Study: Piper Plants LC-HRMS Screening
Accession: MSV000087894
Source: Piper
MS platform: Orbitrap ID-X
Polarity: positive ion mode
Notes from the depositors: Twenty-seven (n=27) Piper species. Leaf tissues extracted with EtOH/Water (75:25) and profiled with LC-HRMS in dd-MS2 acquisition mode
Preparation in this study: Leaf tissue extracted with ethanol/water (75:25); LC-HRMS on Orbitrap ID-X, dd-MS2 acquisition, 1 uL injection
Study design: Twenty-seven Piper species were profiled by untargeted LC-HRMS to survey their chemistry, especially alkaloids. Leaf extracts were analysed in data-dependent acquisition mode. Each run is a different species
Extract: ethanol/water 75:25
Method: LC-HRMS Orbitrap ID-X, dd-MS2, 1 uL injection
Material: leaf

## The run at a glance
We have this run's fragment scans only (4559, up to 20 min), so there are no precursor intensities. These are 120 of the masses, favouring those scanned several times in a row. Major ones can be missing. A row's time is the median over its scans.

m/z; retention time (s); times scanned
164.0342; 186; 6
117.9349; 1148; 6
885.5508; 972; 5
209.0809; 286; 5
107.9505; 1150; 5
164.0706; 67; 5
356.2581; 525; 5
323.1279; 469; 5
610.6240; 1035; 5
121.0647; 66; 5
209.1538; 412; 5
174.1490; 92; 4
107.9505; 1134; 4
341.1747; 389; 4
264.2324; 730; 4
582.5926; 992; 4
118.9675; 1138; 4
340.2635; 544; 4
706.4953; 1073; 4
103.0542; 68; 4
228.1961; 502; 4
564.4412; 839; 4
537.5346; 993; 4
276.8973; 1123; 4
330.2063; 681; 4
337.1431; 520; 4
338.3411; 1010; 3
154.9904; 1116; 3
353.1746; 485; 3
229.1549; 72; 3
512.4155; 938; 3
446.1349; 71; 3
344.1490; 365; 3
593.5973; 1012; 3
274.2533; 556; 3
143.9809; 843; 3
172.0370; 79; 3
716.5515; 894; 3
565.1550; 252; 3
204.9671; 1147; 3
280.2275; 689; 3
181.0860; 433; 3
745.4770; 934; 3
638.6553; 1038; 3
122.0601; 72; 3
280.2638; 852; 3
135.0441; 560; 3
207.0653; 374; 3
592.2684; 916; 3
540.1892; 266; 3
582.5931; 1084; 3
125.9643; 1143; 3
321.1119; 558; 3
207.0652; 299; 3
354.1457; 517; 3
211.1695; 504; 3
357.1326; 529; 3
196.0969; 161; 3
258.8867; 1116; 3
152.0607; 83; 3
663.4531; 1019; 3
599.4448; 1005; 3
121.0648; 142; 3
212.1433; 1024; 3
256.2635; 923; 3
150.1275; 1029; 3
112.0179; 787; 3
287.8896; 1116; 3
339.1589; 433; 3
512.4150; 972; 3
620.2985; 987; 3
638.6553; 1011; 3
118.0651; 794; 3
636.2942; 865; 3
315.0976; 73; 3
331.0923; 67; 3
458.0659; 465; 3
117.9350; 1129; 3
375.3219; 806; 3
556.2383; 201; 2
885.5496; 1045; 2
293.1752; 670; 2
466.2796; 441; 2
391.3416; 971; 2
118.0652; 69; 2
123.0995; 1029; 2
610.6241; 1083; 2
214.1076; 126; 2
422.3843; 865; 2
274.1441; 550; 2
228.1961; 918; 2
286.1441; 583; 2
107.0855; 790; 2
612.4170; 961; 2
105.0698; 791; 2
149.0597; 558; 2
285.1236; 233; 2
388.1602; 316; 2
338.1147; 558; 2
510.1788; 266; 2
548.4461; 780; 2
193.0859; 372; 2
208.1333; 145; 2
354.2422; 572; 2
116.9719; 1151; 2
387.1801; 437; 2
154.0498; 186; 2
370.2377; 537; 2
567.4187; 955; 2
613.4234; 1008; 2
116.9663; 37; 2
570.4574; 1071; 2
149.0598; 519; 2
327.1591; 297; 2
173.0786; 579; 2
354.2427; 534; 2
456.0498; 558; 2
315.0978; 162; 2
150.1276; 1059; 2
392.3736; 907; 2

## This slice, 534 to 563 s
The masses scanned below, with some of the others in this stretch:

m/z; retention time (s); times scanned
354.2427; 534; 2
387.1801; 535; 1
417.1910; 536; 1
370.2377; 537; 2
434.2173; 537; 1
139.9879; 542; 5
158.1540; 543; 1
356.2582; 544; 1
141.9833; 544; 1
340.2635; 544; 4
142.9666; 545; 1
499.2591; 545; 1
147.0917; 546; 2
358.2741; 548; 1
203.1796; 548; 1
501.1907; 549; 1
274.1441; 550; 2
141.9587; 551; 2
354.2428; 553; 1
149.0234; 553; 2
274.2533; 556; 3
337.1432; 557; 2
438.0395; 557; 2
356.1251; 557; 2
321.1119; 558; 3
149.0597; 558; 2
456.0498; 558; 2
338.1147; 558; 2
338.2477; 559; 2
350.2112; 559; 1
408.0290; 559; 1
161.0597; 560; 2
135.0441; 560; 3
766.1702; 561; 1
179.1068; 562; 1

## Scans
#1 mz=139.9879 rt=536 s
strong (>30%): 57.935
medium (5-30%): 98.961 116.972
Likely inorganic or metal-containing ion. (p = 0.80)

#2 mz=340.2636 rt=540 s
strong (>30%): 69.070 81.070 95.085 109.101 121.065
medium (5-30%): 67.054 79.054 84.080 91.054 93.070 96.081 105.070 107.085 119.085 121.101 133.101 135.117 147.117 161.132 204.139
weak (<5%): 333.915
The ion is C23H34NO+. (p = 1.00). Class: Prenol lipids.
Peak formulas, by exact mass: 67.054 C5H7+; 69.070 C5H9+; 79.054 C6H7+; 81.070 C6H9+; 84.080 C5H10N+; 91.054 C7H7+; 93.070 C7H9+; 95.085 C7H11+; 96.081 C6H10N+; 105.070 C8H9+; 107.085 C8H11+; 109.101 C8H13+; 119.085 C9H11+; 121.065 C8H9O+; 121.101 C9H13+; 133.101 C10H13+; 135.117 C10H15+; 147.117 C11H15+; 161.132 C12H17+; 204.139 C13H18NO+

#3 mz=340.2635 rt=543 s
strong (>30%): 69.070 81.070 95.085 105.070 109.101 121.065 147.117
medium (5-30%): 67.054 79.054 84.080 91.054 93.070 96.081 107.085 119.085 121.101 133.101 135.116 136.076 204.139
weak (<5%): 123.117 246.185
The ion is C23H34NO+. (p = 1.00). Class: Prenol lipids.
Peak formulas, by exact mass: 67.054 C5H7+; 69.070 C5H9+; 79.054 C6H7+; 81.070 C6H9+; 84.080 C5H10N+; 91.054 C7H7+; 93.070 C7H9+; 95.085 C7H11+; 96.081 C6H10N+; 105.070 C8H9+; 107.085 C8H11+; 109.101 C8H13+; 119.085 C9H11+; 121.065 C8H9O+; 121.101 C9H13+; 123.117 C9H15+; 133.101 C10H13+; 135.116 C10H15+; 136.076 C8H10NO+; 147.117 C11H15+; 204.139 C13H18NO+; 246.185 C16H24NO+ loss of C7H10

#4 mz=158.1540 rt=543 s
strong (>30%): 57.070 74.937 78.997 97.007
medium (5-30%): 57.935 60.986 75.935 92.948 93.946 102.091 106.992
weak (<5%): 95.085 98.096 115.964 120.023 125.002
Best ion formula, uncertain: C9H20NO+. Much of the strong signal is not assigned to this ion.

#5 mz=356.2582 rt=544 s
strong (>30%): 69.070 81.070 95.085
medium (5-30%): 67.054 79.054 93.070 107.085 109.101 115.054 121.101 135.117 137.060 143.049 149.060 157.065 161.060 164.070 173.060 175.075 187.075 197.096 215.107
C23H34NO2+; most likely C23H33NO2 as [M+H]+. No structure assigned. (p = 0.93). Class: Prenol lipids.
Peak formulas, by exact mass: 67.054 C5H7+; 69.070 C5H9+; 79.054 C6H7+; 81.070 C6H9+; 93.070 C7H9+; 95.085 C7H11+; 107.085 C8H11+; 109.101 C8H13+; 115.054 C9H7+; 121.101 C9H13+; 135.117 C10H15+; 137.060 C8H9O2+; 143.049 C10H7O+; 149.060 C9H9O2+; 157.065 C11H9O+; 161.060 C10H9O2+; 164.070 C9H10NO2+; 173.060 C11H9O2+; 175.075 C11H11O2+; 187.075 C12H11O2+; 197.096 C14H13O+

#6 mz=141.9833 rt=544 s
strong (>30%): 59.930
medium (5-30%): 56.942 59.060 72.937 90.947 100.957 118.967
Likely inorganic or metal-containing ion. (p = 0.80)

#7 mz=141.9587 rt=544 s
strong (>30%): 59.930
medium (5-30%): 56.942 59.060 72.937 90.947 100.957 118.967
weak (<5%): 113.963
Likely inorganic or metal-containing ion. (p = 0.80)

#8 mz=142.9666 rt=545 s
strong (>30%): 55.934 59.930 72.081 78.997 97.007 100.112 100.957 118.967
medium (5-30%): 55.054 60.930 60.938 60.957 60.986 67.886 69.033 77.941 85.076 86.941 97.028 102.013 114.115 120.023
Neutral losses: C2H2O to 100.957.

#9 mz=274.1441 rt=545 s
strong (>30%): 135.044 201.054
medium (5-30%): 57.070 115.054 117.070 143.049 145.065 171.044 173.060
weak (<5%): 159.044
Level 2: Piperlonguminine | C16H19NO3 | [M+H]+ | CC(C)CNC(=O)C=CC=Cc1ccc2c(c1)OCO2 Regioisomers cannot be ruled out by MS2. Compound class: Benzodioxoles.
Peak formulas, by exact mass: 57.070 C4H9+ (piece *CC(C)C); 115.054 C9H7+; 117.070 C9H9+; 135.044 C8H7O2+; 143.049 C10H7O+; 145.065 C10H9O+; 159.044 C10H7O2+; 171.044 C11H7O2+; 173.060 C11H9O2+ (piece *C=CC=Cc1ccc2c(c1)OCO2); 201.054 C12H9O3+ (piece *C(=O)C=CC=Cc1ccc2c(c1)OCO2)

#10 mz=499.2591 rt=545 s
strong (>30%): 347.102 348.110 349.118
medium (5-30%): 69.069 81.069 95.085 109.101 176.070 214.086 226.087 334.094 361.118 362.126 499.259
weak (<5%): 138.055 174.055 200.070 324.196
Fragments with one fitting formula: 109.101 C8H13+, 95.085 C7H11+, 81.069 C6H9+, 69.069 C5H9+. Ranked ion formulas (unconfirmed): C31H35N2O4+, score 0.45.

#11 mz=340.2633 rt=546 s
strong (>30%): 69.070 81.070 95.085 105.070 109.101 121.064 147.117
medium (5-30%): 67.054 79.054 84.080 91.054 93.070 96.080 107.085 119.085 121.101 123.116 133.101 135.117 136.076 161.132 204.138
The ion is C23H34NO+. (p = 1.00). Class: Prenol lipids.
Peak formulas, by exact mass: 67.054 C5H7+; 69.070 C5H9+; 79.054 C6H7+; 81.070 C6H9+; 84.080 C5H10N+; 91.054 C7H7+; 93.070 C7H9+; 95.085 C7H11+; 96.080 C6H10N+; 105.070 C8H9+; 107.085 C8H11+; 109.101 C8H13+; 119.085 C9H11+; 121.064 C8H9O+; 121.101 C9H13+; 123.116 C9H15+; 133.101 C10H13+; 135.117 C10H15+; 136.076 C8H10NO+; 147.117 C11H15+; 161.132 C12H17+; 204.138 C13H18NO+

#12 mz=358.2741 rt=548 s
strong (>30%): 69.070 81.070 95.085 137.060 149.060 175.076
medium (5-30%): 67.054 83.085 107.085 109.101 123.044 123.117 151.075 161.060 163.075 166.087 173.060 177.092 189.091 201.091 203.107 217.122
C23H36NO2+; most likely C23H35NO2 as [M+H]+. No structure assigned. (p = 0.95). Class: Prenol lipids.
Peak formulas, by exact mass: 67.054 C5H7+; 69.070 C5H9+; 81.070 C6H9+; 83.085 C6H11+; 95.085 C7H11+; 107.085 C8H11+; 109.101 C8H13+; 123.044 C7H7O2+; 123.117 C9H15+; 137.060 C8H9O2+; 149.060 C9H9O2+; 151.075 C9H11O2+; 161.060 C10H9O2+; 163.075 C10H11O2+; 166.087 C9H12NO2+; 173.060 C11H9O2+; 175.076 C11H11O2+; 177.092 C11H13O2+; 189.091 C12H13O2+; 201.091 C13H13O2+; 203.107 C13H15O2+; 217.122 C14H17O2+

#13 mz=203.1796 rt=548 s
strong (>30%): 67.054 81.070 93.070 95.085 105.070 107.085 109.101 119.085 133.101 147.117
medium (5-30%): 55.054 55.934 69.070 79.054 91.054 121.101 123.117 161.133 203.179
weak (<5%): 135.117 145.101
The ion is C15H23+. (p = 1.00).
Peak formulas, by exact mass: 55.054 C4H7+; 67.054 C5H7+; 69.070 C5H9+; 79.054 C6H7+; 81.070 C6H9+; 91.054 C7H7+; 93.070 C7H9+; 95.085 C7H11+; 105.070 C8H9+ loss of C7H14; 107.085 C8H11+ loss of C7H12; 109.101 C8H13+ loss of C7H10; 119.085 C9H11+ loss of C6H12; 121.101 C9H13+ loss of C6H10; 123.117 C9H15+ loss of C6H8; 133.101 C10H13+ loss of C5H10; 135.117 C10H15+ loss of C5H8; 145.101 C11H13+ loss of C4H10; 147.117 C11H15+ loss of C4H8; 161.133 C12H17+ loss of C3H6; 203.179 C15H23+ precursor

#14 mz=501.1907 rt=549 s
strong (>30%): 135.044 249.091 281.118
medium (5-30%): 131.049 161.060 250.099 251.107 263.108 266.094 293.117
Best ion formula, uncertain: C30H29O7+. (p = 0.87).
Peak formulas, by exact mass: 131.049 C9H7O+; 135.044 C8H7O2+; 161.060 C10H9O2+; 249.091 C17H13O2+; 250.099 C17H14O2+•; 251.107 C17H15O2+; 281.118 C18H17O3+; 293.117 C19H17O3+

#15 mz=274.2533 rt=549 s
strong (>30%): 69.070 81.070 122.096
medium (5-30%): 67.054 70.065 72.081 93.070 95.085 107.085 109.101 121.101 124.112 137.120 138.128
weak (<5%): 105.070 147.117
C19H32N+; most likely C19H31N as [M+H]+. No structure assigned. (p = 0.86).
Peak formulas, by exact mass: 67.054 C5H7+; 69.070 C5H9+; 70.065 C4H8N+; 72.081 C4H10N+; 81.070 C6H9+; 93.070 C7H9+; 95.085 C7H11+; 105.070 C8H9+; 107.085 C8H11+; 109.101 C8H13+; 121.101 C9H13+; 122.096 C8H12N+; 124.112 C8H14N+; 138.128 C9H16N+; 147.117 C11H15+

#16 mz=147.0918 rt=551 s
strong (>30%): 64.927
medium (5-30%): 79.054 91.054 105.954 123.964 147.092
Best ion formula, uncertain: C9H11N2+. This spectrum alone may not be enough to confirm it. Much of the strong signal is not assigned to this ion.

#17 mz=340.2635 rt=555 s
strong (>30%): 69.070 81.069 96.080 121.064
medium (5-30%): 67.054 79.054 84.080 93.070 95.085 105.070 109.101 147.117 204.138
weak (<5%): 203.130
The ion is C23H34NO+. (p = 1.00). Class: Prenol lipids.
Peak formulas, by exact mass: 67.054 C5H7+; 69.070 C5H9+; 79.054 C6H7+; 81.069 C6H9+; 84.080 C5H10N+; 93.070 C7H9+; 95.085 C7H11+; 96.080 C6H10N+; 105.070 C8H9+; 109.101 C8H13+; 121.064 C8H9O+; 147.117 C11H15+; 204.138 C13H18NO+

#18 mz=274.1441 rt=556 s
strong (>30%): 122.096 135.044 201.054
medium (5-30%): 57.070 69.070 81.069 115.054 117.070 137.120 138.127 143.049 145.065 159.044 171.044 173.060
[M+H]+ of C16H19NO3. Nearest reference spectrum Piperlonguminine, CC(C)CNC(=O)C=CC=Cc1ccc2c(c1)OCO2; the fit is partial, so an isomer is as likely. Class: Benzodioxoles.
Peak formulas, by exact mass: 57.070 C4H9+; 115.054 C9H7+; 117.070 C9H9+; 135.044 C8H7O2+; 143.049 C10H7O+; 145.065 C10H9O+; 159.044 C10H7O2+; 171.044 C11H7O2+; 173.060 C11H9O2+; 201.054 C12H9O3+ loss of C4H11N

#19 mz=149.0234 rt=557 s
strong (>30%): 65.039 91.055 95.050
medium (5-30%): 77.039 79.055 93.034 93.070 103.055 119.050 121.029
The ion is C8H5O3+. Much of the strong signal is not assigned to this ion.

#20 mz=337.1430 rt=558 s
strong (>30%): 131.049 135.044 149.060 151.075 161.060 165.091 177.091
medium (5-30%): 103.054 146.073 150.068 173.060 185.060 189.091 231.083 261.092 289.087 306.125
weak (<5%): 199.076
The ion is C21H21O4+. (p = 0.97).
Peak formulas, by exact mass: 103.054 C8H7+; 131.049 C9H7O+; 135.044 C8H7O2+; 146.073 C10H10O+•; 149.060 C9H9O2+; 150.068 C9H10O2+•; 151.075 C9H11O2+; 161.060 C10H9O2+; 165.091 C10H13O2+; 173.060 C11H9O2+; 177.091 C11H13O2+; 185.060 C12H9O2+; 189.091 C12H13O2+; 199.076 C13H11O2+

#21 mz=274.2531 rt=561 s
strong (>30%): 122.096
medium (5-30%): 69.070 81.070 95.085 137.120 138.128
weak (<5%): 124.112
C19H32N+; most likely C19H31N as [M+H]+. No structure assigned. (p = 0.86).
Peak formulas, by exact mass: 69.070 C5H9+; 81.070 C6H9+; 95.085 C7H11+; 122.096 C8H12N+; 124.112 C8H14N+; 138.128 C9H16N+

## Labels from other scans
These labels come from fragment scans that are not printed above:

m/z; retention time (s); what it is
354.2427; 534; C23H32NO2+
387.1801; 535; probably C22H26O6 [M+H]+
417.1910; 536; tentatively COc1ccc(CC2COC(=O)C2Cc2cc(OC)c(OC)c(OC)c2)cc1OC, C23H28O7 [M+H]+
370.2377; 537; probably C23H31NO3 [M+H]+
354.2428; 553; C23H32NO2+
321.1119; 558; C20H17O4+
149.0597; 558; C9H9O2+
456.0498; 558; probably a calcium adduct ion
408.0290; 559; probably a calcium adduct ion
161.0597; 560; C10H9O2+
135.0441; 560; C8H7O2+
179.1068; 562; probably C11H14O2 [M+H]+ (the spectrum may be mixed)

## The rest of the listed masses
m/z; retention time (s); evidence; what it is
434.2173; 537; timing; probably [M+NH4]+ of the molecule that gives 417.1910 (C23H28O7)
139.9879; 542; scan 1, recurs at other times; probably an inorganic or metal-containing ion (perhaps background, or a peak's tail)
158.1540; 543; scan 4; tentatively C9H20NO+ (the spectrum may be mixed)
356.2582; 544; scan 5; probably C23H33NO2 [M+H]+
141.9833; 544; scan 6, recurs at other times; probably an inorganic or metal-containing ion (perhaps background, or a peak's tail)
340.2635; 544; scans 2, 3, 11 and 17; C23H34NO+
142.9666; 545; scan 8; unknown
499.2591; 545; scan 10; unknown
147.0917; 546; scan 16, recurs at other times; tentatively C9H11N2+ (the spectrum may be mixed) (perhaps background, or a peak's tail)
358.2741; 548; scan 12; probably C23H35NO2 [M+H]+
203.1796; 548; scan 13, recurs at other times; C15H23+ (perhaps background, or a peak's tail)
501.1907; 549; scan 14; tentatively C30H29O7+
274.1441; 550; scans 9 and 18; putatively Piperlonguminine, C16H19NO3 [M+H]+
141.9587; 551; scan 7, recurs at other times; probably an inorganic or metal-containing ion (perhaps background, or a peak's tail)
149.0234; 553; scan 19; probably C8H5O3+ (the spectrum may be mixed)
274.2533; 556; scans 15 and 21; probably C19H31N [M+H]+
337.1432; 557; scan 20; C21H21O4+
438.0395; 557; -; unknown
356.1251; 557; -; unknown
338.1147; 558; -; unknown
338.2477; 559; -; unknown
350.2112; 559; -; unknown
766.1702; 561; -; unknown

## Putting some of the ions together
- At 536 s, 2 masses probably come from one molecule, tentatively COc1ccc(CC2COC(=O)C2Cc2cc(OC)c(OC)c(OC)c2)cc1OC (C23H28O7): 417.1910 [M+H]+ and 434.2173 [M+NH4]+.